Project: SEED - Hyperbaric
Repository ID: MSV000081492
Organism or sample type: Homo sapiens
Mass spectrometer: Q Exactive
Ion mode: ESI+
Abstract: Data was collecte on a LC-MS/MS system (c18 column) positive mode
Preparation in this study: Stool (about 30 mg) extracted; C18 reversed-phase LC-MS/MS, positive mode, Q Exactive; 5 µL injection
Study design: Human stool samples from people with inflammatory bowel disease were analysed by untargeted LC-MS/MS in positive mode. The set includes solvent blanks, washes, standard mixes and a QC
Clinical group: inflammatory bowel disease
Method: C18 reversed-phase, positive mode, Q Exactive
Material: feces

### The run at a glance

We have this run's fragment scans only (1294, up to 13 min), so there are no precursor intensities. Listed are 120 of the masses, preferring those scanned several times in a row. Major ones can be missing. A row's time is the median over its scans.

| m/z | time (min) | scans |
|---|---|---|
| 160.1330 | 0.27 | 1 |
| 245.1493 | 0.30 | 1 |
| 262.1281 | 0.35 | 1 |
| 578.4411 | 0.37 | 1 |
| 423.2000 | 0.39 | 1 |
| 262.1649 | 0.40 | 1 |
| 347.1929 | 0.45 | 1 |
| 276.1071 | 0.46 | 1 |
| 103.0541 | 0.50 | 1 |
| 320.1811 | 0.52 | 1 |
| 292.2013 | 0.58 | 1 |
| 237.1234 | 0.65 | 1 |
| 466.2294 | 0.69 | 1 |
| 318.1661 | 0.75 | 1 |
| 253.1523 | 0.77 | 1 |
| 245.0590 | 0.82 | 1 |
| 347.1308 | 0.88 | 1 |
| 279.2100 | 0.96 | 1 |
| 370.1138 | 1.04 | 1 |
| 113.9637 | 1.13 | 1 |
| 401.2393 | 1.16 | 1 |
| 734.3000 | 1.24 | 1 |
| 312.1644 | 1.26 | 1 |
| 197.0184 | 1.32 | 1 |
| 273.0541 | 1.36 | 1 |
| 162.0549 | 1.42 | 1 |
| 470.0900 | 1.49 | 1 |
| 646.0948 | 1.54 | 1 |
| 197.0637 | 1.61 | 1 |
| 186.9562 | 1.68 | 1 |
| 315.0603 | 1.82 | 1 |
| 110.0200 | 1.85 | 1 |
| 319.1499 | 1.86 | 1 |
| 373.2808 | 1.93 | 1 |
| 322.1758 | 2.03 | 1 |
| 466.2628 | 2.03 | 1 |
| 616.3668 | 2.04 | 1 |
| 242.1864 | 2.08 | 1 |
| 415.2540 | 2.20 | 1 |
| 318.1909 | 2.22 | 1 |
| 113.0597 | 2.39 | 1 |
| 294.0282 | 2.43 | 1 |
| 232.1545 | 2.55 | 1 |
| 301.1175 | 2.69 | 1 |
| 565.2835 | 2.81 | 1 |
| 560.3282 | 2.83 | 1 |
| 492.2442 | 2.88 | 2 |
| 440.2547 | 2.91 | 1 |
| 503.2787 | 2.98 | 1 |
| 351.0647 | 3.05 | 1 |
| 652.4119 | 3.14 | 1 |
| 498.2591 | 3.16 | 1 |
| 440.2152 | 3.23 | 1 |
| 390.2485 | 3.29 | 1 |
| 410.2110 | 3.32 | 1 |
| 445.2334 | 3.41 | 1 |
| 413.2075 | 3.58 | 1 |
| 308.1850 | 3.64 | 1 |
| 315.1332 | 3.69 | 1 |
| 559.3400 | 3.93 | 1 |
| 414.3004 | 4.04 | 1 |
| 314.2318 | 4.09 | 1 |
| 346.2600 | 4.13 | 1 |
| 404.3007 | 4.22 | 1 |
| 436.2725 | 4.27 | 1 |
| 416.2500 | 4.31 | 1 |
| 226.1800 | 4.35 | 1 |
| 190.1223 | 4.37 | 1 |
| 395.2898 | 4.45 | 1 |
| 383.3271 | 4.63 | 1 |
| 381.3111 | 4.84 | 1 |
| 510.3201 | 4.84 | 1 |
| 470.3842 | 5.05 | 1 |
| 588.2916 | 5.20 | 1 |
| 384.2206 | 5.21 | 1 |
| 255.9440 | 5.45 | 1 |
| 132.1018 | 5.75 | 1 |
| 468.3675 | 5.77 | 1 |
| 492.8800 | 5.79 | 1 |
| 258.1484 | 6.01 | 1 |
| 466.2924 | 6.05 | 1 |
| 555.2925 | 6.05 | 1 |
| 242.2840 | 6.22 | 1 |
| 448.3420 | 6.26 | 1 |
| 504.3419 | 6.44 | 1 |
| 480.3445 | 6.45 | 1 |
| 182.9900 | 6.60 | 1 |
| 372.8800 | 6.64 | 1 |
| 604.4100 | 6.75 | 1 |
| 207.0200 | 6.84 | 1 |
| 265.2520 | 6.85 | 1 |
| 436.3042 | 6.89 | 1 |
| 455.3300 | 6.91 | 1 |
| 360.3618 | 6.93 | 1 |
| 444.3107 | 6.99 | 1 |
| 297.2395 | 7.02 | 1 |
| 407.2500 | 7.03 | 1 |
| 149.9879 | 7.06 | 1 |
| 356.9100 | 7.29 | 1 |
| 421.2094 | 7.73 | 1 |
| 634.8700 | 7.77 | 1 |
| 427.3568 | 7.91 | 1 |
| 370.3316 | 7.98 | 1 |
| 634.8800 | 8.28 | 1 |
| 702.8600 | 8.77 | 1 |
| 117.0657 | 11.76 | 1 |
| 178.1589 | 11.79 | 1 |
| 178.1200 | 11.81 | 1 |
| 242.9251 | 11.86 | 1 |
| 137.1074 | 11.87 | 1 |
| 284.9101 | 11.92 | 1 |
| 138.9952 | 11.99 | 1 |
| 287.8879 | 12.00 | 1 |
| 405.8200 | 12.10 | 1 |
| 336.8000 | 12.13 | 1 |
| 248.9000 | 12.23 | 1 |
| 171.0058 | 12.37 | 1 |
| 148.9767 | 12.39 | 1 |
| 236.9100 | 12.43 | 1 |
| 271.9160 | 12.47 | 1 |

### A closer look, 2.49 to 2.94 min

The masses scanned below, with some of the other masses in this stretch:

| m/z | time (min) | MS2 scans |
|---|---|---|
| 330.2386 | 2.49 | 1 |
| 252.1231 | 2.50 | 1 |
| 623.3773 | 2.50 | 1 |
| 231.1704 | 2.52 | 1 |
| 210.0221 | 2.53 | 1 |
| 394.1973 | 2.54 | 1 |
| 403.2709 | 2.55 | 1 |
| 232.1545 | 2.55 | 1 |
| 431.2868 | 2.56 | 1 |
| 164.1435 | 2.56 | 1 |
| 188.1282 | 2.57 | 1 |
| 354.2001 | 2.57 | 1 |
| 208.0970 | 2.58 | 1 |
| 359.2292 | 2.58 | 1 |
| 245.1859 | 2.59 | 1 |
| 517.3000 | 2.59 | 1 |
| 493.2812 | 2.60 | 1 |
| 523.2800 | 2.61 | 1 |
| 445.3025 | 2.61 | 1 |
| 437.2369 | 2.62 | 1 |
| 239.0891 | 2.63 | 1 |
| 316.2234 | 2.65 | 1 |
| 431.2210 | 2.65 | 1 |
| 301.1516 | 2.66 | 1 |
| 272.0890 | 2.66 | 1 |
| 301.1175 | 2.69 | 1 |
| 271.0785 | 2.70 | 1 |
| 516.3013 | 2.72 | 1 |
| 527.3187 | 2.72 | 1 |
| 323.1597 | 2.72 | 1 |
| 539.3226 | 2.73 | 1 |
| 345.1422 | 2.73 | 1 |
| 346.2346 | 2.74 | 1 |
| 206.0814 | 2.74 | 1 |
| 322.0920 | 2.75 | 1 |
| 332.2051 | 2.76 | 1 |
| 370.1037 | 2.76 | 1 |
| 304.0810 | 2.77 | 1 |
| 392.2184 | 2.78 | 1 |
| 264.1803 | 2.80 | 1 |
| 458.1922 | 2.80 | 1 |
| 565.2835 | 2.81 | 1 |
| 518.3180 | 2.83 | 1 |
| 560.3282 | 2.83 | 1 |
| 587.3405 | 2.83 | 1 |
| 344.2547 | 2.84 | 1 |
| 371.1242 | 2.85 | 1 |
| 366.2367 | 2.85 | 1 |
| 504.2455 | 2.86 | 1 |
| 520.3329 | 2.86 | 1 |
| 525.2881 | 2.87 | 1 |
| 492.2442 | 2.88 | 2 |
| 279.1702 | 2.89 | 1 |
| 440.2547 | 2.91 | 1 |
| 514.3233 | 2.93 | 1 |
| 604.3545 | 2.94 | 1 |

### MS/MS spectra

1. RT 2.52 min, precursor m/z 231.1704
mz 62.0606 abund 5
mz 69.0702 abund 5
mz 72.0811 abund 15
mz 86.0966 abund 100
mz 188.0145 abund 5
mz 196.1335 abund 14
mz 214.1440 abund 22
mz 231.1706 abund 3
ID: Ion C11H23N2O3+, likely [M+H]+ of C11H22N2O3; structure open. Estimated probability 0.96.
Candidates for C11H22N2O3 [M+H]+, with the chance of each: Valylleucine, CC(C)CC(NC(=O)C(N)C(C)C)C(=O)O 17%; ValylIsoleucine, CCC(C)C(NC(=O)C(N)C(C)C)C(=O)O 11%; other 72%
Peak assignments: 231.1706 C11H23N2O3+ precursor; 214.1440 C11H20NO3+ (loss of NH3); 196.1335 C11H18NO2+ (loss of H2O + NH3); 86.0966 C5H12N+ (loss of C6H11NO3); 72.0811 C4H10N+ (loss of C7H13NO3); 69.0702 C5H9+ (loss of C6H14N2O3); 62.0606 C2H8NO+ (loss of C9H15NO2)

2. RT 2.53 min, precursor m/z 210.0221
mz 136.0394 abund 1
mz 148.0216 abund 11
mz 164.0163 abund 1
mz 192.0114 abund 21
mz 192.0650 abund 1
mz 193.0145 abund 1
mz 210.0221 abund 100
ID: Ion C9H8NO3S+, likely [M+H]+ of C9H7NO3S; structure open. Estimated probability 0.82.
Peak assignments: 210.0221 C9H8NO3S+ precursor; 192.0114 C9H6NO2S+ (loss of H2O); 164.0163 C8H6NOS+ (loss of CH2O2); 148.0216 C8H6NS+ (loss of CH2O3); 136.0394 C7H6NO2+ (loss of C2H2OS)

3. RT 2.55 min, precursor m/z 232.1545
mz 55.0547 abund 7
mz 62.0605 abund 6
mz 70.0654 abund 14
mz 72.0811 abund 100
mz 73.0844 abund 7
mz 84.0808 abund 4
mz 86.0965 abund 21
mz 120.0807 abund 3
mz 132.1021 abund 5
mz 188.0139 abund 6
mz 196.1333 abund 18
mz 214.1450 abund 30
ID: The ion is C11H22NO4+. Estimated probability 0.99.
Peak assignments: 196.1333 C11H18NO2+ (loss of 2 H2O); 132.1021 C6H14NO2+ (loss of C5H8O2); 86.0965 C5H12N+ (loss of C6H10O4); 84.0808 C5H10N+ (loss of C6H12O4); 72.0811 C4H10N+ (loss of C7H12O4); 70.0654 C4H8N+ (loss of C7H14O4); 62.0605 C2H8NO+ (loss of C9H14O3); 55.0547 C4H7+ (loss of C7H15NO4)

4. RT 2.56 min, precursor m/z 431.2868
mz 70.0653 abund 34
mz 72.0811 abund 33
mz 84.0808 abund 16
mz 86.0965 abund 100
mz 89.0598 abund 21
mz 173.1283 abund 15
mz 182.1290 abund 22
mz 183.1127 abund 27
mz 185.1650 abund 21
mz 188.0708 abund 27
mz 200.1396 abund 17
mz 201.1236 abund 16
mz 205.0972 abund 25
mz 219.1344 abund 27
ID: Ion C20H39N4O6+, likely [M+H]+ of C20H38N4O6; structure open. A better scan would help confirm this. Estimated probability 0.89.
Peak assignments: 219.1344 C9H19N2O4+; 205.0972 C11H13N2O2+; 201.1236 C9H17N2O3+; 200.1396 C9H18N3O2+; 188.0708 C11H10NO2+; 185.1650 C10H21N2O+; 183.1127 C9H15N2O2+; 182.1290 C9H16N3O+; 173.1283 C8H17N2O2+; 89.0598 C4H9O2+; 86.0965 C5H12N+; 84.0808 C5H10N+; 72.0811 C4H10N+; 70.0653 C4H8N+

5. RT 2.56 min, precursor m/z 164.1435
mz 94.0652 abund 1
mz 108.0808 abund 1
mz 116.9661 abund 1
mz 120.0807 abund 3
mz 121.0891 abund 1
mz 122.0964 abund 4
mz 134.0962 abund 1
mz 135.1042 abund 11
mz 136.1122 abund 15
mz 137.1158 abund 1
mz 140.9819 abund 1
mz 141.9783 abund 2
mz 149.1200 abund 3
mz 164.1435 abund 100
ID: Ion C11H18N+, likely [M+H]+ of C11H17N; structure open. Estimated probability 0.97.
Peak assignments: 164.1435 C11H18N+ precursor; 149.1200 C10H15N+•; 136.1122 C9H14N+ (loss of C2H4); 135.1042 C9H13N+•; 134.0962 C9H12N+ (loss of C2H6); 122.0964 C8H12N+ (loss of C3H6); 120.0807 C8H10N+ (loss of C3H8); 108.0808 C7H10N+ (loss of C4H8); 94.0652 C6H8N+ (loss of C5H10)

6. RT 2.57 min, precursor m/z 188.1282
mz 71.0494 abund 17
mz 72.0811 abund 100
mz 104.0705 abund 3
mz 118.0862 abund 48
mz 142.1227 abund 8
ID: Ion C9H18NO3+, likely [M+H]+ of C9H17NO3; structure open. Estimated probability 0.98. Likely class: Carboxylic acids and derivatives.
Candidates for C9H17NO3 [M+H]+, with the chance of each: 2-(butanoylamino)pentanoic acid, CCCC(=O)NC(CCC)C(=O)O 6%; 3-methyl-2-(2-methylpropanoylamino)butanoic acid, CC(C)C(=O)NC(C(=O)O)C(C)C 6%; Val-C4:0, CCCC(=O)NC(C(=O)O)C(C)C (in silico) 4%; other 84%
Peak assignments: 142.1227 C8H16NO+ (loss of CH2O2); 118.0862 C5H12NO2+ (loss of C4H6O); 72.0811 C4H10N+ (loss of C5H8O3); 71.0494 C4H7O+ (loss of C5H11NO2)

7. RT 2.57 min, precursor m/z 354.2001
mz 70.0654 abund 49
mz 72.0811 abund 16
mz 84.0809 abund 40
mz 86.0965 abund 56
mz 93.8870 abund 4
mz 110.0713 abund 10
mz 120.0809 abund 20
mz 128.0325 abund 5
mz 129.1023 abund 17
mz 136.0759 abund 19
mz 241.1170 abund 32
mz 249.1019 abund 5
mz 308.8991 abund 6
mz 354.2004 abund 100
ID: Ion C15H29N3NaO5+, likely [M+Na]+ of C15H29N3O5; structure open. Estimated probability 0.90.
Peak assignments: 354.2004 C15H29N3NaO5+ precursor; 241.1170 C9H18N2NaO4+ (loss of C6H11NO); 136.0759 C8H10NO+; 129.1023 C6H13N2O+; 128.0325 C3H7NNaO3+; 120.0809 C8H10N+; 110.0713 C5H8N3+; 86.0965 C5H12N+; 84.0809 C5H10N+; 72.0811 C4H10N+; 70.0654 C4H8N+

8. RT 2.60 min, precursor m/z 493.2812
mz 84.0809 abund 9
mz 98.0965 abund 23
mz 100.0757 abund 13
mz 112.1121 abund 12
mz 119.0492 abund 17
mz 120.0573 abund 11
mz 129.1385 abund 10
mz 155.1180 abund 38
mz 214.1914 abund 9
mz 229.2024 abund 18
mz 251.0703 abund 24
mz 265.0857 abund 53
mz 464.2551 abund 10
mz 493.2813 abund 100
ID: Tentatively O=C1C2c3cc(ccc3OC2c2ccc(O)cc2)C2CC(O)=NCCCN1CCCCNCCCN2 or a related isomer (C28H36N4O4, [M+H]+). Estimated probability 0.52.
Candidates for C28H36N4O4 [M+H]+, with the chance of each: O=C1C2c3cc(ccc3OC2c2ccc(O)cc2)C2CC(O)=NCCCN1CCCCNCCCN2 35%; O=C1CC2NCCCNCCCCN(CCCN1)C(=O)C=Cc1ccc(O)c(c1)Oc1ccc2cc1 12%; O=C1CC2NCCCNCCCCN(CCCN1)C(=O)C1c3c(cccc32)OC1c1ccc(O)cc1 11%; O=C1CC2NCCCCNCCCN(CCCN1)C(=O)C1c3cc2ccc3OC1c1ccc(O)cc1 6%; other 36%
Peak assignments: 493.2813 C28H37N4O4+ precursor; 464.2551 C27H34N3O4+ (loss of CH3N); 265.0857 C17H13O3+; 251.0703 C16H11O3+; 229.2024 C11H25N4O+; 214.1914 C11H24N3O+; 155.1180 C8H15N2O+; 129.1385 C7H17N2+; 120.0573 C8H8O+•; 119.0492 C8H7O+; 112.1121 C7H14N+; 100.0757 C5H10NO+; 98.0965 C6H12N+; 84.0809 C5H10N+

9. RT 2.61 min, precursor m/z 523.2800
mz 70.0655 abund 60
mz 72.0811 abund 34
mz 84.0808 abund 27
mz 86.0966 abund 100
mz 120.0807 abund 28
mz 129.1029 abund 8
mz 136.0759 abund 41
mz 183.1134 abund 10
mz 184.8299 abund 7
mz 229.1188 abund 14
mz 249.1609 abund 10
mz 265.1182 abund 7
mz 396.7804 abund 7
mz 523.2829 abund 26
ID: Formula candidates: C30H39N2O6+, score 0.77. Under C30H39N2O6+: peaks explained: 265.1182 C13H17N2O4+, 229.1188 C10H17N2O4+, 183.1134 C9H15N2O2+, 136.0759 C8H10NO+, 129.1029 C6H13N2O+, 120.0807 C8H10N+, 86.0966 C5H12N+, 84.0808 C5H10N+, 72.0811 C4H10N+, 70.0655 C4H8N+. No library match.

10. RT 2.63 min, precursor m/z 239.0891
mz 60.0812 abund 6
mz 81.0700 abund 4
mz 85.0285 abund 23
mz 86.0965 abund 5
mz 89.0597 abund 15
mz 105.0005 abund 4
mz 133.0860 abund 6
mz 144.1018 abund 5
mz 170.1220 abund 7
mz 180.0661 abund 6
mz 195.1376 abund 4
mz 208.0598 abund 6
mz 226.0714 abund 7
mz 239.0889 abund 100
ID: Small ions: 133.0860 C6H13O3+, 89.0597 C4H9O2+, 86.0965 C5H12N+, 85.0285 C4H5O2+, 81.0700 C6H9+, 60.0812 C3H10N+. Possible markers: 133.0860 (polyethylene glycol unit), 89.0597 (polyethylene glycol unit), 86.0965 (leucine or isoleucine immonium). Formula: undetermined. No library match.

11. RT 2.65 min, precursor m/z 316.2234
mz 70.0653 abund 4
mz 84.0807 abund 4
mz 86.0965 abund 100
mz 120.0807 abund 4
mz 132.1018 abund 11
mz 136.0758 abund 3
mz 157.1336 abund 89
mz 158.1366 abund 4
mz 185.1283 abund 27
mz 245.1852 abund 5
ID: Ion C15H30N3O4+, likely [M+H]+ of C15H29N3O4; structure open. Estimated probability 1.00.
Candidates for C15H29N3O4 [M+H]+, with the chance of each: Ala-Ile-Ile, CCC(C)C(NC(=O)C(NC(=O)C(C)N)C(C)CC)C(=O)O 8%; Ala-Ile-Leu, CCC(C)C(NC(=O)C(C)N)C(=O)NC(CC(C)C)C(=O)O 6%; Ala-Leu-Ile, CCC(C)C(NC(=O)C(CC(C)C)NC(=O)C(C)N)C(=O)O 5%; Ala-Leu-Leu, CC(C)CC(NC(=O)C(CC(C)C)NC(=O)C(C)N)C(=O)O 3%; other 78%
Peak assignments: 245.1852 C12H25N2O3+ (loss of C3H5NO); 185.1283 C9H17N2O2+ (loss of C6H13NO2); 157.1336 C8H17N2O+ (loss of C7H13NO3); 132.1018 C6H14NO2+ (loss of C9H16N2O2); 86.0965 C5H12N+

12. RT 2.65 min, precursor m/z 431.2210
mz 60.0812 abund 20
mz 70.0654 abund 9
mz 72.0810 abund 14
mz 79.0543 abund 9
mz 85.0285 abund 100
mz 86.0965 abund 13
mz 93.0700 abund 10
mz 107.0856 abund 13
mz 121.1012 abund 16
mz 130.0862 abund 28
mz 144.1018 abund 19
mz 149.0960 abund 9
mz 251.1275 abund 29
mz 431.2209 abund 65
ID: Tentative composition C20H35N2O6S+. Estimated probability 0.59.
Peak assignments: 431.2209 C20H35N2O6S+ precursor; 251.1275 C14H19O4+ (loss of C6H16N2O2S); 149.0960 C10H13O+; 144.1018 C7H14NO2+; 130.0862 C6H12NO2+; 121.1012 C9H13+; 107.0856 C8H11+; 93.0700 C7H9+; 86.0965 C5H12N+; 85.0285 C4H5O2+; 79.0543 C6H7+; 72.0810 C4H10N+; 70.0654 C4H8N+; 60.0812 C3H10N+

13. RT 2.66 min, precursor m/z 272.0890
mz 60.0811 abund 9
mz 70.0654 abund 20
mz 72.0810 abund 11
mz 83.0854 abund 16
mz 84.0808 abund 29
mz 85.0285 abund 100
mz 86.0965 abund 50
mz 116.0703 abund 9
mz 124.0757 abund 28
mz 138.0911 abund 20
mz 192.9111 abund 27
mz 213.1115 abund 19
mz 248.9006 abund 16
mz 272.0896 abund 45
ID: Small ions: 138.0911 C8H12NO+, 124.0757 C7H10NO+, 116.0703 C5H10NO2+, 86.0965 C5H12N+, 85.0285 C4H5O2+, 84.0808 C5H10N+, 83.0854 C6H11+, 72.0810 C4H10N+, 70.0654 C4H8N+, 60.0811 C3H10N+. Possible markers: 86.0965 (leucine or isoleucine immonium), 85.0285 (the acylcarnitine marker), 84.0808 (lysine or pipecolate immonium). Formula candidates: C8H19NO7P+, score 0.18. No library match.

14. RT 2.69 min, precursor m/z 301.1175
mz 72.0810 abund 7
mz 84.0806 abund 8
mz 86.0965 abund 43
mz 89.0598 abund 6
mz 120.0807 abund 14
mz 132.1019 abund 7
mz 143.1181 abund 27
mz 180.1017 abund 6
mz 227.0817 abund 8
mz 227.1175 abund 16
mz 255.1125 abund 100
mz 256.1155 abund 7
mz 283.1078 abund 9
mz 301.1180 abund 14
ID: Ion C16H17N2O4+, likely [M+H]+ of C16H16N2O4; structure open. Estimated probability 0.88.
Peak assignments: 301.1180 C16H17N2O4+ precursor; 283.1078 C16H15N2O3+ (loss of H2O); 255.1125 C15H15N2O2+ (loss of CH2O2); 227.1175 C14H15N2O+ (loss of C2H2O3); 227.0817 C13H11N2O2+ (loss of C3H6O2); 180.1017 C10H14NO2+ (loss of C6H3NO2); 120.0807 C8H10N+ (loss of C8H7NO4); 84.0806 C5H10N+; 72.0810 C4H10N+

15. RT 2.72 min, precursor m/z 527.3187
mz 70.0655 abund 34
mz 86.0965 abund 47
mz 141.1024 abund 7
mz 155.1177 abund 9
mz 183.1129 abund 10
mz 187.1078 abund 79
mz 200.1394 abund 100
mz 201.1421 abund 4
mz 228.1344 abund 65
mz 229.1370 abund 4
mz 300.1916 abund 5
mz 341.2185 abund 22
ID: Ion C24H43N6O7+, likely [M+H]+ of C24H42N6O7; structure open. Estimated probability 0.96. Likely class: Polypeptides.
Peak assignments: 341.2185 C16H29N4O4+ (loss of C8H14N2O3); 300.1916 C14H26N3O4+; 228.1344 C10H18N3O3+; 200.1394 C9H18N3O2+; 187.1078 C8H15N2O3+; 183.1129 C9H15N2O2+; 155.1177 C8H15N2O+; 141.1024 C7H13N2O+; 86.0965 C5H12N+; 70.0655 C4H8N+

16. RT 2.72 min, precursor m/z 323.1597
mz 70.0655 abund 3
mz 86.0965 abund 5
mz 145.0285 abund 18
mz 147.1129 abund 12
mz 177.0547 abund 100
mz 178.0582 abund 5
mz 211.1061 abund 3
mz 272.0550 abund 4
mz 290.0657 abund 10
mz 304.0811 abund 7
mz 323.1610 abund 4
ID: Ion C16H23N2O5+, likely [M+H]+ of C16H22N2O5; structure open. Estimated probability 0.95. Likely class: Cinnamic acids and derivatives.
Candidates for C16H22N2O5 [M+H]+, with the chance of each: Feruloyl lysine, COc1cc(C=CC(=O)NCCCCC(N)C(=O)O)ccc1O (in silico) 12%; COc1cc(C=CC(=O)NC(CCCCN)C(=O)O)ccc1O (in silico) 3%; other 85%
Peak assignments: 323.1610 C16H23N2O5+ precursor; 177.0547 C10H9O3+ (loss of C6H14N2O2); 147.1129 C6H15N2O2+ (loss of C10H8O3); 145.0285 C9H5O2+ (loss of C7H18N2O3); 86.0965 C5H12N+

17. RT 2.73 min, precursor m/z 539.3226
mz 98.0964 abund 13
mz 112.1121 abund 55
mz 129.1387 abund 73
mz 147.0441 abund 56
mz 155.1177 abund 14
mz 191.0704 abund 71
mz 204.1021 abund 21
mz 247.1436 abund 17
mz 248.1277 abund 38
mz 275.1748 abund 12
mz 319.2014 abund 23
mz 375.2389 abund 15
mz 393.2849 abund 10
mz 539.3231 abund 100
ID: Ion C30H43N4O5+, likely [M+H]+ of C30H42N4O5; structure open. Estimated probability 0.97.
Candidates for C30H42N4O5 [M+H]+, with the chance of each: COc1ccc(C=CC(=O)N2CCCCNCCCNC(c3ccc(O)cc3)CC(=O)NCCC2)cc1OC (in silico) 13%; other 87%
Peak assignments: 539.3231 C30H43N4O5+ precursor; 393.2849 C21H37N4O3+ (loss of C9H6O2); 375.2389 C20H31N4O3+ (loss of C10H12O2); 319.2014 C18H27N2O3+; 275.1748 C16H23N2O2+; 248.1277 C14H18NO3+; 247.1436 C14H19N2O2+; 204.1021 C12H14NO2+; 191.0704 C11H11O3+; 155.1177 C8H15N2O+; 147.0441 C9H7O2+; 129.1387 C7H17N2+; 112.1121 C7H14N+; 98.0964 C6H12N+

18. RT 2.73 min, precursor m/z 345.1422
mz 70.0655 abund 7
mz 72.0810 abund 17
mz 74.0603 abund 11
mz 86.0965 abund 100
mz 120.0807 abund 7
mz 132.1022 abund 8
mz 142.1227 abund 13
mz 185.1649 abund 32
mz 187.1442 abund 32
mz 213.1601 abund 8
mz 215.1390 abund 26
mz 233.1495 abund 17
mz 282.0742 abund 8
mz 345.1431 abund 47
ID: Appears at about the same time as scan 16, and together they fit one molecule, C16H22N2O5, as [M+H]+ there and [M+Na]+ here. That would make the ion C16H22N2NaO5+.
Peak assignments: 345.1431 C16H22N2NaO5+ precursor; 215.1390 C10H19N2O3+ (loss of C6H3NaO2); 187.1442 C9H19N2O2+ (loss of C7H3NaO3); 142.1227 C8H16NO+; 132.1022 C6H14NO2+; 120.0807 C8H10N+; 86.0965 C5H12N+; 74.0603 C3H8NO+; 72.0810 C4H10N+; 70.0655 C4H8N+

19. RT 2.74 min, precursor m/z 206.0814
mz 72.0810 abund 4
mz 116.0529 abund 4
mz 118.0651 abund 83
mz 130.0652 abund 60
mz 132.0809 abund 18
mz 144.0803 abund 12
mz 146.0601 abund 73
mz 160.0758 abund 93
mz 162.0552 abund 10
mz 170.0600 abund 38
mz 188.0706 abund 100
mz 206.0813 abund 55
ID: Putatively Indolelactic acid (C11H11NO3, [M+H]+): O=C(O)C(O)Cc1c[nH]c2ccccc12. (Organoheterocyclic compounds / Indoles and derivatives).
Peak assignments: 206.0813 C11H12NO3+ precursor; 188.0706 C11H10NO2+ (loss of H2O); 170.0600 C11H8NO+ (loss of 2 H2O); 160.0758 C10H10NO+ (loss of CH2O2); 146.0601 C9H8NO+ (loss of C2H4O2); 144.0803 C10H10N+ (loss of CH2O3); 132.0809 C9H10N+ (loss of C2H2O3); 130.0652 C9H8N+ indolylmethyl (quinolinium); 118.0651 C8H8N+ (loss of C3H4O3)

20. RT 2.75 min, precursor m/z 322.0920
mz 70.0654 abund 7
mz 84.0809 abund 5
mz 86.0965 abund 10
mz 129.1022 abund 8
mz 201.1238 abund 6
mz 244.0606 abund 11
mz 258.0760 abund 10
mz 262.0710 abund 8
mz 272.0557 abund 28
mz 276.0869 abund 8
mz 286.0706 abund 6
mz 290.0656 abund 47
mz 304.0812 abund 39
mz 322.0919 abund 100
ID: Ion C15H16NO7+, likely [M+H]+ of C15H15NO7; structure open. Estimated probability 0.70.
Peak assignments: 322.0919 C15H16NO7+ precursor; 304.0812 C15H14NO6+ (loss of H2O); 290.0656 C14H12NO6+ (loss of CH4O); 286.0706 C15H12NO5+ (loss of 2 H2O); 276.0869 C14H14NO5+ (loss of CH2O2); 272.0557 C14H10NO5+; 262.0710 C13H12NO5+ (loss of C2H4O2); 258.0760 C14H12NO4+ (loss of CH2O2 + H2O); 244.0606 C13H10NO4+ (loss of C2H6O3); 84.0809 C5H10N+; 70.0654 C4H8N+

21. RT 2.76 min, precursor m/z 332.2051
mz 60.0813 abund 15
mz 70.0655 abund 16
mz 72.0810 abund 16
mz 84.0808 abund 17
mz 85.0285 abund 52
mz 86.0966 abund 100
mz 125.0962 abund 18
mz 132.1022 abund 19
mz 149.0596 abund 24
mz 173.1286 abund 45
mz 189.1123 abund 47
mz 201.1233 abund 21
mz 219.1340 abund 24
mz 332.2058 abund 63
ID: acylcarnitine; CAR 9:1;O2; C16H29NO6; [M+H]+. The places of the oxygens and of any double bond are not determined.
Peak assignments: 332.2058 C16H30NO6+ precursor; 189.1123 C9H17O4+ (loss of C7H13NO2); 149.0596 C9H9O2+; 132.1022 C6H14NO2+; 125.0962 C8H13O+; 86.0966 C5H12N+; 85.0285 C4H5O2+; 84.0808 C5H10N+; 72.0810 C4H10N+; 70.0655 C4H8N+; 60.0813 C3H10N+

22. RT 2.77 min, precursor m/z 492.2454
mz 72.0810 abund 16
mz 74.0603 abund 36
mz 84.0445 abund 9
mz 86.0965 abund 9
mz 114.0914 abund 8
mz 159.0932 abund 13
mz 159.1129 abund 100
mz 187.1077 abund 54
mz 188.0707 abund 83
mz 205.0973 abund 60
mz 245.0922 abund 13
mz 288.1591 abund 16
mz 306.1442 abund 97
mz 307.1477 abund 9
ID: Ion C23H34N5O7+, likely [M+H]+ of C23H33N5O7; structure open. Estimated probability 0.99.
Candidates for C23H33N5O7 [M+H]+, with the chance of each: CC(C)C(NC(=O)C(N)CO)C(=O)NC(C(=O)NC(Cc1c[nH]c2ccccc12)C(=O)O)C(C)O (in silico) 21%; other 79%
Peak assignments: 306.1442 C15H20N3O4+ (loss of C8H14N2O3); 288.1591 C17H22NO3+; 245.0922 C13H13N2O3+; 205.0973 C11H13N2O2+; 188.0707 C11H10NO2+; 187.1077 C8H15N2O3+; 159.1129 C7H15N2O2+; 114.0914 C6H12NO+; 86.0965 C5H12N+; 84.0445 C4H6NO+; 74.0603 C3H8NO+; 72.0810 C4H10N+

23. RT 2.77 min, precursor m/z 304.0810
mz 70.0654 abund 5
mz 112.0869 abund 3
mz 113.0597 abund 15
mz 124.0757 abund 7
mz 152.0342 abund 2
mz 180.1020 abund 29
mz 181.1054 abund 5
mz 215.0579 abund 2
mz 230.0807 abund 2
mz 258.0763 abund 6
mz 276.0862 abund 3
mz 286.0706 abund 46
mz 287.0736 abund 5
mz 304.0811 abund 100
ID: The ion is C15H14NO6+. Estimated probability 1.00.
Peak assignments: 304.0811 C15H14NO6+ precursor; 286.0706 C15H12NO5+ (loss of H2O); 276.0862 C14H14NO5+ (loss of CO); 258.0763 C14H12NO4+ (loss of CH2O2); 230.0807 C13H12NO3+ (loss of C2H2O3); 152.0342 C7H6NO3+ (loss of C8H8O3); 124.0757 C7H10NO+ (loss of C8H4O5); 113.0597 C6H9O2+ (loss of C9H5NO4); 70.0654 C4H8N+

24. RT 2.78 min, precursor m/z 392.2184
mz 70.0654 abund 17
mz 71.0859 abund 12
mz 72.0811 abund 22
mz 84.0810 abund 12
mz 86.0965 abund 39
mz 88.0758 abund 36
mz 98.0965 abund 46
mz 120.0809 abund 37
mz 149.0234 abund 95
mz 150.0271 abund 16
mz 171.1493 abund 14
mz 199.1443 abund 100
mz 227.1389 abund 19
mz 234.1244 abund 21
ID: Ion C20H30N3O5+, likely [M+H]+ of C20H29N3O5; structure open. Estimated probability 0.91.
Peak assignments: 234.1244 C12H16N3O2+ (loss of C8H14O3); 227.1389 C11H19N2O3+ (loss of C9H11NO2); 199.1443 C10H19N2O2+ (loss of C10H11NO3); 171.1493 C9H19N2O+; 149.0234 C8H5O3+; 120.0809 C8H10N+; 98.0965 C6H12N+; 88.0758 C4H10NO+; 86.0965 C5H12N+; 84.0810 C5H10N+; 72.0811 C4H10N+; 71.0859 C5H11+; 70.0654 C4H8N+

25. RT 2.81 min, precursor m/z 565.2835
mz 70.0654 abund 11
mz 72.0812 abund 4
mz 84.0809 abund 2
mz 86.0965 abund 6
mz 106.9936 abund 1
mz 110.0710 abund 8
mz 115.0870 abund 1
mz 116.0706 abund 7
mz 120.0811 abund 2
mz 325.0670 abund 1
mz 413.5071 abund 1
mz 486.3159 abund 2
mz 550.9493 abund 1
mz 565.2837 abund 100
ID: Small ions: 120.0811 C8H10N+, 116.0706 C5H10NO2+, 115.0870 C5H11N2O+, 110.0710 C5H8N3+, 86.0965 C5H12N+, 84.0809 C5H10N+, 72.0812 C4H10N+, 70.0654 C4H8N+. Possible markers: 120.0811 (phenylalanine immonium), 110.0710 (histidine immonium), 86.0965 (leucine or isoleucine immonium). Formula: undetermined. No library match.

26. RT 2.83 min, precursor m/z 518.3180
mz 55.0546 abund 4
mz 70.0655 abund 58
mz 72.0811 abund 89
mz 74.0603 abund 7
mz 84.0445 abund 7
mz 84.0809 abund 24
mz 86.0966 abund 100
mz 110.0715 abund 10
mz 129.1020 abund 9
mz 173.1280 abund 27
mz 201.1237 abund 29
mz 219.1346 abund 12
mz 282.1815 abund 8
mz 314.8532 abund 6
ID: Tentative composition C23H44N5O8+. Estimated probability 0.52.
Peak assignments: 282.1815 C14H24N3O3+; 219.1346 C9H19N2O4+; 201.1237 C9H17N2O3+; 173.1280 C8H17N2O2+; 129.1020 C6H13N2O+; 110.0715 C5H8N3+; 86.0966 C5H12N+; 84.0809 C5H10N+; 84.0445 C4H6NO+; 74.0603 C3H8NO+; 72.0811 C4H10N+; 70.0655 C4H8N+; 55.0546 C4H7+

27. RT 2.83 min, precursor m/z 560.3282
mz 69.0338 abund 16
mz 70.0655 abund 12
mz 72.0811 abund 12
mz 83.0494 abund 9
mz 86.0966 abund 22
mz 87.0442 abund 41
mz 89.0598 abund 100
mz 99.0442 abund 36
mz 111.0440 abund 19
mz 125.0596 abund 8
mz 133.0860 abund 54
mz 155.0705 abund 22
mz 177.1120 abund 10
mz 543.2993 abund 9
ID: The ion is C24H50NO13+. Estimated probability 0.99.
Peak assignments: 177.1120 C8H17O4+; 155.0705 C8H11O3+; 133.0860 C6H13O3+; 125.0596 C7H9O2+; 111.0440 C6H7O2+; 99.0442 C5H7O2+; 89.0598 C4H9O2+; 87.0442 C4H7O2+; 83.0494 C5H7O+; 69.0338 C4H5O+

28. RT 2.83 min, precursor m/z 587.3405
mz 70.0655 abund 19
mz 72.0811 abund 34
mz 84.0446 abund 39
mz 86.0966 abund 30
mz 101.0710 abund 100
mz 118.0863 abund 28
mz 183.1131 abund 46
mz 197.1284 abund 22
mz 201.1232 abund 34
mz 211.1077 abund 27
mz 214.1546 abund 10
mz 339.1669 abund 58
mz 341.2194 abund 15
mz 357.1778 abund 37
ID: Ion C26H47N6O9+, likely [M+H]+ of C26H46N6O9; structure open. Estimated probability 0.96.
Peak assignments: 357.1778 C15H25N4O6+; 341.2194 C16H29N4O4+; 339.1669 C15H23N4O5+; 214.1546 C10H20N3O2+; 211.1077 C10H15N2O3+; 201.1232 C9H17N2O3+; 197.1284 C10H17N2O2+; 183.1131 C9H15N2O2+; 118.0863 C5H12NO2+; 101.0710 C4H9N2O+; 86.0966 C5H12N+; 84.0446 C4H6NO+; 72.0811 C4H10N+; 70.0655 C4H8N+

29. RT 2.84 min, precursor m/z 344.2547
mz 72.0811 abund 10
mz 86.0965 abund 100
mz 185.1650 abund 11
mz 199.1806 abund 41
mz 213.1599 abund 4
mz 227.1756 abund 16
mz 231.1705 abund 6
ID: Tentatively Val-Leu-Ile, CCC(C)C(NC(=O)C(CC(C)C)NC(=O)C(N)C(C)C)C(=O)O or a related isomer (C17H33N3O4, [M+H]+). Estimated probability 0.51.
Peak assignments: 231.1705 C11H23N2O3+ (loss of C6H11NO); 227.1756 C12H23N2O2+ (loss of C5H11NO2); 213.1599 C11H21N2O2+ (loss of C6H13NO2); 199.1806 C11H23N2O+ (loss of C6H11NO3); 185.1650 C10H21N2O+ (loss of C7H13NO3); 86.0965 C5H12N+; 72.0811 C4H10N+

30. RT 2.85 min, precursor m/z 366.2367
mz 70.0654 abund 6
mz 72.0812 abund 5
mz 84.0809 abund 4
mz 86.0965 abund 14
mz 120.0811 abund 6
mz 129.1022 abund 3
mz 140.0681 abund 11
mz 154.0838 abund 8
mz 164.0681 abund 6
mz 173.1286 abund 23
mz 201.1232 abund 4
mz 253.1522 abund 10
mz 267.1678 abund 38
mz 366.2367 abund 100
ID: Comes out with scan 29, and together they fit one molecule, C17H33N3O4, as [M+H]+ there and [M+Na]+ here. So this ion is probably C17H33N3NaO4+.
Peak assignments: 366.2367 C17H33N3NaO4+ precursor; 267.1678 C12H24N2NaO3+ (loss of C5H9NO); 253.1522 C11H22N2NaO3+ (loss of C6H11NO); 201.1232 C9H17N2O3+ (loss of C8H16NNaO); 173.1286 C8H17N2O2+ (loss of C9H16NNaO2); 164.0681 C7H11NNaO2+; 154.0838 C6H13NNaO2+; 140.0681 C5H11NNaO2+; 129.1022 C6H13N2O+; 120.0811 C8H10N+; 86.0965 C5H12N+; 84.0809 C5H10N+; 72.0812 C4H10N+; 70.0654 C4H8N+

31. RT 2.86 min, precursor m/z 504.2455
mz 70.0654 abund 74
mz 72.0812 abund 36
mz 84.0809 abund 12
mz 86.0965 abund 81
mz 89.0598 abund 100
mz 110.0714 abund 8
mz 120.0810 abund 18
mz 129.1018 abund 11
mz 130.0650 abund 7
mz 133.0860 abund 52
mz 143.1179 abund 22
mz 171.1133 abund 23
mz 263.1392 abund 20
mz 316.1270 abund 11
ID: Small ions: 171.1133 C8H15N2O2+, 143.1179 C7H15N2O+, 133.0860 C6H13O3+, 130.0650 C9H8N+, 129.1018 C6H13N2O+, 120.0810 C8H10N+, 110.0714 C5H8N3+, 89.0598 C4H9O2+, 86.0965 C5H12N+, 84.0809 C5H10N+, 72.0812 C4H10N+, 70.0654 C4H8N+. Possible markers: 133.0860 (polyethylene glycol unit), 120.0810 (phenylalanine immonium), 89.0598 (polyethylene glycol unit). Formula candidates: C24H34N5O7+, score 0.09. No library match.

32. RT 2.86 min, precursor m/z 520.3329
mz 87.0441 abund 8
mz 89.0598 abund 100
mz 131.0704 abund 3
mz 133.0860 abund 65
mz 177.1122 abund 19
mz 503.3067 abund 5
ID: [M+NH4]+ of undecaethylene glycol (C22H46O12); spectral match. OCCOCCOCCOCCOCCOCCOCCOCCOCCOCCOCCO.
Peak assignments: 503.3067 C22H47O12+ (loss of NH3); 177.1122 C8H17O4+; 133.0860 C6H13O3+; 131.0704 C6H11O3+; 89.0598 C4H9O2+; 87.0441 C4H7O2+

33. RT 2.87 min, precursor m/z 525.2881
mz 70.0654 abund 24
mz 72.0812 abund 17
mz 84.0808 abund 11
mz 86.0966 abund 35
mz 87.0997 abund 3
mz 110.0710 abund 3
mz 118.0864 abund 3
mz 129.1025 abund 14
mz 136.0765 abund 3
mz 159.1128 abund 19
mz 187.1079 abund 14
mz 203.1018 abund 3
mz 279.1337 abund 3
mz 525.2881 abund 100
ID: Elutes with scan 32, and together they fit one molecule, C22H46O12, as [M+NH4]+ there and [M+Na]+ here. Without that clue: Small ions: 159.1128 C7H15N2O2+, 129.1025 C6H13N2O+, 118.0864 C5H12NO2+, 110.0710 C5H8N3+, 86.0966 C5H12N+, 84.0808 C5H10N+, 72.0812 C4H10N+, 70.0654 C4H8N+. Possible markers: 86.0966 (leucine or isoleucine immonium), 84.0808 (lysine or pipecolate immonium), 70.0654 (proline immonium). Formula: undetermined. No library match.

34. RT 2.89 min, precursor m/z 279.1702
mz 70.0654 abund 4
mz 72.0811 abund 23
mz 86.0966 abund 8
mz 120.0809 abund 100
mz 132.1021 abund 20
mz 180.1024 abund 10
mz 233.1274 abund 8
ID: Ion C15H23N2O3+, likely [M+H]+ of C15H22N2O3; structure open. Estimated probability 0.84.
Peak assignments: 180.1024 C10H14NO2+ (loss of C5H9NO); 132.1021 C6H14NO2+ (loss of C9H9NO); 120.0809 C8H10N+ (loss of C7H13NO3); 86.0966 C5H12N+ (loss of C10H11NO3); 72.0811 C4H10N+; 70.0654 C4H8N+

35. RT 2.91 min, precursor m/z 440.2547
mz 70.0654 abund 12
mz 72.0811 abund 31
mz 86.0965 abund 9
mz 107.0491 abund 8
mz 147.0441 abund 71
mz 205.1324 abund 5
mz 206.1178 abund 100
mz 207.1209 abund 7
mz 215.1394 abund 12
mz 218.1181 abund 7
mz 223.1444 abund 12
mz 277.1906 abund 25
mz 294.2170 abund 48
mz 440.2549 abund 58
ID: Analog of Dicoumaroyl Spermidine (O=C(C=Cc1ccc(O)cc1)NCCCCNCCCNC(=O)C=Cc1ccc(O)cc1); mass difference +2.0157, +H2. 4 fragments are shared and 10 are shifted. That gives C25H33N3O4 ([M+H]+). The link is tentative.
Peak assignments: 440.2549 C25H34N3O4+ precursor; 294.2170 C16H28N3O2+ (loss of C9H6O2); 277.1906 C16H25N2O2+ (loss of C9H9NO2); 223.1444 C12H19N2O2+; 206.1178 C12H16NO2+; 147.0441 C9H7O2+; 72.0811 C4H10N+

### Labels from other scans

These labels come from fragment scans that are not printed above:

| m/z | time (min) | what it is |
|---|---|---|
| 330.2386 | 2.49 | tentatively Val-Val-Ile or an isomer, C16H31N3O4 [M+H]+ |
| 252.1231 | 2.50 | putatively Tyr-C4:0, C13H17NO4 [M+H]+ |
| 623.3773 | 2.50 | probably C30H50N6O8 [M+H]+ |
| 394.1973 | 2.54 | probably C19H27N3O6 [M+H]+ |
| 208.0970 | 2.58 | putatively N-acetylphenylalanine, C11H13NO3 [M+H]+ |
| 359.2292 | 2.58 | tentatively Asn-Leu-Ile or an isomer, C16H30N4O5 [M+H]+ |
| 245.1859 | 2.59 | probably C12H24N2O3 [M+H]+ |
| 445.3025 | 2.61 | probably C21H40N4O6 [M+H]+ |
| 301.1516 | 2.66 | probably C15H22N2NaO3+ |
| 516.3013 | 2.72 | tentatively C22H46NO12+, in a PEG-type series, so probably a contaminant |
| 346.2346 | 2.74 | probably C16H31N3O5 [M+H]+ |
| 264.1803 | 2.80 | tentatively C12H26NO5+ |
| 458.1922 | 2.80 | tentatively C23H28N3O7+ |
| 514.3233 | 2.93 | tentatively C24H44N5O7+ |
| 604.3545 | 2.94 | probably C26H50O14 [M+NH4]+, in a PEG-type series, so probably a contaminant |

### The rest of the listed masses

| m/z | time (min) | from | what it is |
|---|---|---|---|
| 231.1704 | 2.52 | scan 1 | probably C11H22N2O3 [M+H]+ |
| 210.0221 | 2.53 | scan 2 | probably C9H7NO3S [M+H]+ |
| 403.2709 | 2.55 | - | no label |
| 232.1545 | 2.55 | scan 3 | C11H22NO4+ |
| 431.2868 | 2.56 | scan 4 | probably C20H38N4O6 [M+H]+ |
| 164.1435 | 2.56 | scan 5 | probably C11H17N [M+H]+ |
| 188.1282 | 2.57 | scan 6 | probably C9H17NO3 [M+H]+ |
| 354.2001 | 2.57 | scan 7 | probably C15H29N3O5 [M+Na]+ |
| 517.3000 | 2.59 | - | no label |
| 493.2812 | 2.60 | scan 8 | tentatively O=C1C2c3cc(ccc3OC2c2ccc(O)cc2)C2CC(O)=NCCCN1CCCCNCCCN2 or an isomer, C28H36N4O4 [M+H]+ |
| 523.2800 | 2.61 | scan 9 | no label |
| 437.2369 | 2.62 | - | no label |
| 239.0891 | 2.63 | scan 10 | no label |
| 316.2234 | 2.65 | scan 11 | probably C15H29N3O4 [M+H]+ |
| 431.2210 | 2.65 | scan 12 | tentatively C20H35N2O6S+ |
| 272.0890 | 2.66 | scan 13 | no label |
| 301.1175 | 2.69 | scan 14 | probably C16H16N2O4 [M+H]+ |
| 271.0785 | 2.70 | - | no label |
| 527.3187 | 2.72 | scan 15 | probably C24H42N6O7 [M+H]+ |
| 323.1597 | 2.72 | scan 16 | probably C16H22N2O5 [M+H]+ |
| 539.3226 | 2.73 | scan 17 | probably C30H42N4O5 [M+H]+ |
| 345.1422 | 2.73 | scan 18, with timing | probably [M+Na]+ of the molecule that gives 323.1597 (C16H22N2O5) |
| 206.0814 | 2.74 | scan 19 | putatively Indolelactic acid, C11H11NO3 [M+H]+ |
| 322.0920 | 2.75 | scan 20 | probably C15H15NO7 [M+H]+ |
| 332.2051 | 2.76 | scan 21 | CAR 9:1;O2, C16H29NO6 [M+H]+ |
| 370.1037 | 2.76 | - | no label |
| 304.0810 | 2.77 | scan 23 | C15H14NO6+ |
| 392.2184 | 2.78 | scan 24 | probably C20H29N3O5 [M+H]+ |
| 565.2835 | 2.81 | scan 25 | no label |
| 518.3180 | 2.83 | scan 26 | tentatively C23H44N5O8+ |
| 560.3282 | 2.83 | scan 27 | C24H50NO13+, in a PEG-type series, so probably a contaminant |
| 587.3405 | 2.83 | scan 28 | probably C26H46N6O9 [M+H]+ |
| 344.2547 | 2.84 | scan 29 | tentatively Val-Leu-Ile or an isomer, C17H33N3O4 [M+H]+ |
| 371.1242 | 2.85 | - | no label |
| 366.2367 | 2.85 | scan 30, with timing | probably [M+Na]+ of the molecule that gives 344.2547 (tentatively Val-Leu-Ile or an isomer) |
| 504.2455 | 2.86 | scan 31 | no label |
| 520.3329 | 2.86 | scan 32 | putatively undecaethylene glycol, C22H46O12 [M+NH4]+, usually a lab contaminant |
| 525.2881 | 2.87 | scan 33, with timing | probably [M+Na]+ of the molecule that gives 520.3329 (putatively undecaethylene glycol), usually a lab contaminant |
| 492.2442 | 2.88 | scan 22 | probably C23H33N5O7 [M+H]+ |
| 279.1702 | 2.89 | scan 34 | probably C15H22N2O3 [M+H]+ |
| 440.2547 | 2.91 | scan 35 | probably C25H33N3O4 [M+H]+ |

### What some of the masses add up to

- At 2.72 min, 2 masses probably come from one molecule, C16H22N2O5: 323.1597 [M+H]+ and 345.1422 [M+Na]+.
- At 2.84 min, 2 masses probably come from one molecule, tentatively Val-Leu-Ile or an isomer (C17H33N3O4): 344.2547 [M+H]+ and 366.2367 [M+Na]+.
- At 2.86 min, 2 masses probably come from one molecule, putatively undecaethylene glycol (C22H46O12), usually a lab contaminant: 520.3329 [M+NH4]+ and 525.2881 [M+Na]+.